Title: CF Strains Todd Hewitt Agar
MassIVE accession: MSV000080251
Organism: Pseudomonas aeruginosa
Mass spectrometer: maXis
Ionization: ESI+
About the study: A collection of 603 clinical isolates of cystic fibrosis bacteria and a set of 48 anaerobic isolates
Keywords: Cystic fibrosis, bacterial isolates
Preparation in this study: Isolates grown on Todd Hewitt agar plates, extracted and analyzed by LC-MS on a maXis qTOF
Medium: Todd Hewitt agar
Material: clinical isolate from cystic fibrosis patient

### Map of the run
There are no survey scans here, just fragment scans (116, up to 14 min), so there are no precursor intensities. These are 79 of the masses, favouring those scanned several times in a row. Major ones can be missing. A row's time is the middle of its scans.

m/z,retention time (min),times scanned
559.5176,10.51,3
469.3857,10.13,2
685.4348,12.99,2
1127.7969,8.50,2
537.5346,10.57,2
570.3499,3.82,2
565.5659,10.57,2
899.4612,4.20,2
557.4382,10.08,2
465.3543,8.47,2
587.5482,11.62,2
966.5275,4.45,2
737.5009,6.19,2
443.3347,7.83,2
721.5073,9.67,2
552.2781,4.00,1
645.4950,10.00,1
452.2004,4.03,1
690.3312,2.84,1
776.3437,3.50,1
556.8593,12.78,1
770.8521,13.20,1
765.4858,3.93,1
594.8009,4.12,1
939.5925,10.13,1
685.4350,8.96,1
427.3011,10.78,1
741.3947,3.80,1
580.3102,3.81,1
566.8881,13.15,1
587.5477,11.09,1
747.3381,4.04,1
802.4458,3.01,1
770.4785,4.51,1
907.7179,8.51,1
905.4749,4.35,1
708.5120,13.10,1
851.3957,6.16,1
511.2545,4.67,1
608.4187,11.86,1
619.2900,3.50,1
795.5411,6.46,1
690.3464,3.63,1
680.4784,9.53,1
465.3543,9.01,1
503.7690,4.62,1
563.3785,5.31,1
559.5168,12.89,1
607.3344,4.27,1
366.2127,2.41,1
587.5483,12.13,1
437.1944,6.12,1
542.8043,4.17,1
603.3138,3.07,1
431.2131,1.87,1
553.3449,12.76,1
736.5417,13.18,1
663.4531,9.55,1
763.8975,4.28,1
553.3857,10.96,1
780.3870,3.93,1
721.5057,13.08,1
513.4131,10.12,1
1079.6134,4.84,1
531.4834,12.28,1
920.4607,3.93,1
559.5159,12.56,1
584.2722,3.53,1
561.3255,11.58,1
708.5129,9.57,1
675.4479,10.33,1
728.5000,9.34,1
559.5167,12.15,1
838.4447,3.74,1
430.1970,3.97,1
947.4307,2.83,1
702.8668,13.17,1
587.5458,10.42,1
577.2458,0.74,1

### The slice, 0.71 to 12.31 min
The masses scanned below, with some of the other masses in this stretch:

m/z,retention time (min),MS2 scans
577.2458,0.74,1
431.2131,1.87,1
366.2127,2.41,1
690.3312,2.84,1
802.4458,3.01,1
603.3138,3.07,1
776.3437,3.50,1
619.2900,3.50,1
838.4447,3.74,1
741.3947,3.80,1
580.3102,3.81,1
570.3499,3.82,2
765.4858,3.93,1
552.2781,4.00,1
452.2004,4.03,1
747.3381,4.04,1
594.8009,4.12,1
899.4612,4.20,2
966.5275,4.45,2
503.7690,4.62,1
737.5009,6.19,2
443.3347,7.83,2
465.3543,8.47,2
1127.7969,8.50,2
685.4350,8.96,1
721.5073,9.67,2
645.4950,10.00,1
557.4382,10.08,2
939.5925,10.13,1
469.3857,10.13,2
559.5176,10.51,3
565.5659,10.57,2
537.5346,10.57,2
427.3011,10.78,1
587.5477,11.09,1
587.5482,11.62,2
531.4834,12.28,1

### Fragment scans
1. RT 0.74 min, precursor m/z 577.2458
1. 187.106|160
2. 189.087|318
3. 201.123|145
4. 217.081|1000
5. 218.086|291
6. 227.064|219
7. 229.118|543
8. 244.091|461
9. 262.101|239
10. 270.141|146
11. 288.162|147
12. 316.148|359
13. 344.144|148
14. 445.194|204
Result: Fragment formulas: 344.144 C14H22N3O7+, 244.091 C9H14N3O5+, 187.106 C8H15N2O3+. Ion C22H37N6O12+, likely [M+H]+ of C22H36N6O12; structure open. Likely class: Carboxylic acids and derivatives.

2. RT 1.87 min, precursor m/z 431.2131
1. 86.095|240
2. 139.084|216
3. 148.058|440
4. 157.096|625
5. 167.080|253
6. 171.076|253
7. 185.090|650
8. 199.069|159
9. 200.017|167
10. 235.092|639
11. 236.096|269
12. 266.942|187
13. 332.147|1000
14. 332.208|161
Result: Low-mass fragments fit 86.095 C5H12N+.

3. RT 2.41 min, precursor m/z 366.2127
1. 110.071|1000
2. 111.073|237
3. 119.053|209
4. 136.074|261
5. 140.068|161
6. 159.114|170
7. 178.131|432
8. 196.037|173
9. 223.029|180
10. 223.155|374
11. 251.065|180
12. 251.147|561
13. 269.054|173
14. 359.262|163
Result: Fragments: 251.147 C12H19N4O2+, 110.071 C5H8N3+. Ion formula probably C17H28N5O4+.
Chance of each structure for C17H27N5O4 [M+H]+: 0.18 CCC(C)C(NC(=O)C(N)Cc1cnc[nH]1)C(=O)N1CCCC1C(=O)O; 0.08 CC(C)CC(NC(=O)C(N)Cc1cnc[nH]1)C(=O)N1CCCC1C(=O)O; 0.07 CCC(C)C(N)C(=O)NC(Cc1cnc[nH]1)C(=O)N1CCCC1C(=O)O; 0.05 CC(C)CC(NC(=O)C(Cc1cnc[nH]1)NC(=O)C1CCCN1)C(=O)O; 0.04 CC(C)CC(NC(=O)C1CCCN1C(=O)C(N)Cc1cnc[nH]1)C(=O)O; 0.58 none of these

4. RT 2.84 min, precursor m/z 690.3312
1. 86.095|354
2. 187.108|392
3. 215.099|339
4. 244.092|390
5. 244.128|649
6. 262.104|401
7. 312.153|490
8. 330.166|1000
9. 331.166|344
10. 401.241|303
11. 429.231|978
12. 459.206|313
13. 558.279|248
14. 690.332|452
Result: Fragment formulas: 215.099 C4H15N4O6+, 187.108 C8H15N2O3+, 86.095 C5H12N+. Ion C28H48N7O13+, likely [M+H]+ of C28H47N7O13; structure open.

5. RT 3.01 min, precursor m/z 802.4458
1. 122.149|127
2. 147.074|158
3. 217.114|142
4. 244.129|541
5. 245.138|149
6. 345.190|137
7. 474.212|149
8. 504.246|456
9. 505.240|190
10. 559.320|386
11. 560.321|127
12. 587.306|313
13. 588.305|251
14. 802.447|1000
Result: Ion C38H60N9O10+, likely [M+H]+ of C38H59N9O10; structure open. Likely class: Carboxylic acids and derivatives. This scan alone may not settle the call.
Chance of each structure for C38H59N9O10 [M+H]+: 0.42 CC(NC(=O)C(N)CCCCN)C(=O)NC(C(=O)N1CCCC1C(=O)NC(Cc1ccc(O)cc1)C(=O)N1CCCC1C(=O)NC(CCC(N)=O)C(=O)O)C(C)C; 0.03 CC(N)C(=O)NC(CCCCN)C(=O)NC(C(=O)N1CCCC1C(=O)NC(Cc1ccc(O)cc1)C(=O)N1CCCC1C(=O)NC(CCC(N)=O)C(=O)O)C(C)C (in silico); 0.55 none of these

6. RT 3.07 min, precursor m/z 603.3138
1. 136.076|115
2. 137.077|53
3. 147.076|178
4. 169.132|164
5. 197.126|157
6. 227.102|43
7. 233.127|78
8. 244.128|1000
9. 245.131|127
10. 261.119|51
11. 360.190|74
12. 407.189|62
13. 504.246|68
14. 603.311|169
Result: Fragment formulas: 261.119 C9H17N4O5+, 244.128 C10H18N3O4+, 233.127 C13H17N2O2+, 169.132 C9H17N2O+, 147.076 C5H11N2O3+, 136.076 C8H10NO+. [M+H]+ of C29H42N6O8; probably CC(C)C(N)C(=O)N1CCCC1C(=O)NC(Cc1ccc(O)cc1)C(=O)N1CCCC1C(=O)NC(CCC(N)=O)C(=O)O or a near isomer. Likely class: Polypeptides.

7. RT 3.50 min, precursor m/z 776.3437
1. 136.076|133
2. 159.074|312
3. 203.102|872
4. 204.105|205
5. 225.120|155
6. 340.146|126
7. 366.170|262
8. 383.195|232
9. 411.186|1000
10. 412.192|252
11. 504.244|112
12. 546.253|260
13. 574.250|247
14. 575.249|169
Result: Ion C35H50N7O13+, likely [M+H]+ of C35H49N7O13; structure open. This scan alone may not settle the call.

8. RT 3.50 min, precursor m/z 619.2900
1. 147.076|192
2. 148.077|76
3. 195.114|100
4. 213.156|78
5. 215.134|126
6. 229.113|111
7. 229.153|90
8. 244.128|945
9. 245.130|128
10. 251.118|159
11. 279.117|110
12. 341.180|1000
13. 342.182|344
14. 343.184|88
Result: Fragments: 244.128 C10H18N3O4+, 147.076 C5H11N2O3+. Ion C29H43N6O7S+, likely [M+H]+ of C29H42N6O7S; structure open. Likely class: Polypeptides.
Chance of each structure for C29H42N6O7S [M+H]+: 0.16 CSCCC(N)C(=O)NC(Cc1ccccc1)C(=O)N1CCCC1C(=O)N1CCCC1C(=O)NC(CCC(N)=O)C(=O)O (in silico); 0.04 CSCCC(NC(=O)C(N)Cc1ccccc1)C(=O)N1CCCC1C(=O)N1CCCC1C(=O)NC(CCC(N)=O)C(=O)O (in silico); 0.80 none of these

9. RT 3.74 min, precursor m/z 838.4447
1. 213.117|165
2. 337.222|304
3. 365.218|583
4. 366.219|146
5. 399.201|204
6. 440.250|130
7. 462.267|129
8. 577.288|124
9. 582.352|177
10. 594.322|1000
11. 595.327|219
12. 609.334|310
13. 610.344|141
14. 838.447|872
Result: Ion C41H60N9O10+, likely [M+H]+ of C41H59N9O10; structure open. Likely class: Peptidomimetics. This scan alone may not settle the call.
Chance of each structure for C41H59N9O10 [M+H]+: 0.42 CCC(C)C(NC(=O)C1CCCN1C(=O)CNC(=O)C1CCCN1C(=O)C(Cc1ccccc1)NC(=O)C1CCCN1)C(=O)N1CCCC1C(=O)NC(CC(N)=O)C(=O)O; 0.04 CC(C)CC(NC(=O)C1CCCN1C(=O)CNC(=O)C1CCCN1C(=O)C(Cc1ccccc1)NC(=O)C1CCCN1)C(=O)N1CCCC1C(=O)NC(CC(N)=O)C(=O)O (in silico); 0.54 none of these

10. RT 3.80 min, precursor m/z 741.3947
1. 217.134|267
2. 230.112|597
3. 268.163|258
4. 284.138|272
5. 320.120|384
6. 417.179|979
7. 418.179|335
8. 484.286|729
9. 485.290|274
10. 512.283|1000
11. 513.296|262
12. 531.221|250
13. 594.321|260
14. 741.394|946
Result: Tentatively CCC(C)C(NC(=O)C1CCCN1C(=O)CNC(=O)C1CCCN1C(=O)C(N)Cc1ccccc1)C(=O)N1CCCC1C(=O)NC(CC(N)=O)C(=O)O or a related isomer (C36H52N8O9, [M+H]+). Likely class: Polypeptides. This scan alone may not settle the call.

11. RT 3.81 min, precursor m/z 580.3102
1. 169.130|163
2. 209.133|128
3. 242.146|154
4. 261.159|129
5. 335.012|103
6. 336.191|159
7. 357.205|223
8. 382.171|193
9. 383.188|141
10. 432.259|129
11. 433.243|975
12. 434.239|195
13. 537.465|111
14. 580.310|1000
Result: Tentatively CC(C)C(N)C(=O)NC(C(=O)N1CCCC1C(=O)N1CCCC1C(=O)NC(Cc1ccccc1)C(=O)O)C(C)C or a related isomer (C29H43N5O6, [M+Na]+). Another ion of the same compound would help confirm this.

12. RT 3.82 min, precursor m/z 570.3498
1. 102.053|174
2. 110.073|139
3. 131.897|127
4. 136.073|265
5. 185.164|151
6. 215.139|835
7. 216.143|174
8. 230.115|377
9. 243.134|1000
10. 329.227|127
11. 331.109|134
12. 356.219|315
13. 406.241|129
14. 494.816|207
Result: Peaks explained: 356.219 C17H30N3O5+, 243.134 C11H19N2O4+, 215.139 C10H19N2O3+, 185.164 C10H21N2O+. Ion formula probably C27H48N5O8+.

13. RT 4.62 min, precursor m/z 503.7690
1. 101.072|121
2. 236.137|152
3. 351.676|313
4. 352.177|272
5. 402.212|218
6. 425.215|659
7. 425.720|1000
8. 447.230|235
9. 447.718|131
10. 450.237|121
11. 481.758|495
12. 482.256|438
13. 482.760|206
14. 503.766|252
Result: Precursor loses C6H6 to 425.720. Low-mass fragments fit 101.072 C4H9N2O+.

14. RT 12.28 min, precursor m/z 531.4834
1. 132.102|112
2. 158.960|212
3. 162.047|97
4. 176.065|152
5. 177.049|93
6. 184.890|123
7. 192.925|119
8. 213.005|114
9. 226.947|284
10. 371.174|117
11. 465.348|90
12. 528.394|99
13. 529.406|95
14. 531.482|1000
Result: Low-mass fragments fit 132.102 C6H14NO2+.

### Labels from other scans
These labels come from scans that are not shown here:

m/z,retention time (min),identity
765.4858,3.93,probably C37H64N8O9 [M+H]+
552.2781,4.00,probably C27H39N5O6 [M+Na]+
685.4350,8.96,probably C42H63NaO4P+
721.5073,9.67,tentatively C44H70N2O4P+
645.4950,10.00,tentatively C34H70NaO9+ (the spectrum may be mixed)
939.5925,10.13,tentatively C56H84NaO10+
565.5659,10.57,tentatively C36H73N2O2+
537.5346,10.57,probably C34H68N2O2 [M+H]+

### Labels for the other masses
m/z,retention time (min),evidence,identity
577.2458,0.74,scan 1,probably C22H36N6O12 [M+H]+
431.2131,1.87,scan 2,unknown
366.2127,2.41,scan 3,tentatively C17H28N5O4+
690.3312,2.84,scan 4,probably C28H47N7O13 [M+H]+
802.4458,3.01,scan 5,probably C38H59N9O10 [M+H]+
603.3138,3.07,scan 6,"likely CC(C)C(N)C(=O)N1CCCC1C(=O)NC(Cc1ccc(O)cc1)C(=O)N1CCCC1C(=O)NC(CCC(N)=O)C(=O)O or an isomer, C29H42N6O8 [M+H]+"
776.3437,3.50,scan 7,probably C35H49N7O13 [M+H]+
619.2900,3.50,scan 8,probably C29H42N6O7S [M+H]+
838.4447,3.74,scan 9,probably C41H59N9O10 [M+H]+
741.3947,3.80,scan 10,"tentatively CCC(C)C(NC(=O)C1CCCN1C(=O)CNC(=O)C1CCCN1C(=O)C(N)Cc1ccccc1)C(=O)N1CCCC1C(=O)NC(CC(N)=O)C(=O)O or an isomer, C36H52N8O9 [M+H]+"
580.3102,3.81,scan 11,"tentatively CC(C)C(N)C(=O)NC(C(=O)N1CCCC1C(=O)N1CCCC1C(=O)NC(Cc1ccccc1)C(=O)O)C(C)C or an isomer, C29H43N5O6 [M+Na]+"
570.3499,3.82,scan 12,tentatively C27H48N5O8+
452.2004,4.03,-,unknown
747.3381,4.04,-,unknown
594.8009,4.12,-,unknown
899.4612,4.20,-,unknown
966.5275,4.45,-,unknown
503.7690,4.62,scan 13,unknown
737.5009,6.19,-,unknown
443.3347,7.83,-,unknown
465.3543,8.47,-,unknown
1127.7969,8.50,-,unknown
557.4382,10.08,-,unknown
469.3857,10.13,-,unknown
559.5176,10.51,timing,probably [M+Na]+ of the molecule that gives 537.5346 (C34H68N2O2)
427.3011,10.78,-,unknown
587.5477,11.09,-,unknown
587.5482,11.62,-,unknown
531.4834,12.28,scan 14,unknown

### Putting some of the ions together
- At 10.57 min, 2 masses probably come from one molecule, C34H68N2O2: 537.5346 [M+H]+ and 559.5176 [M+Na]+.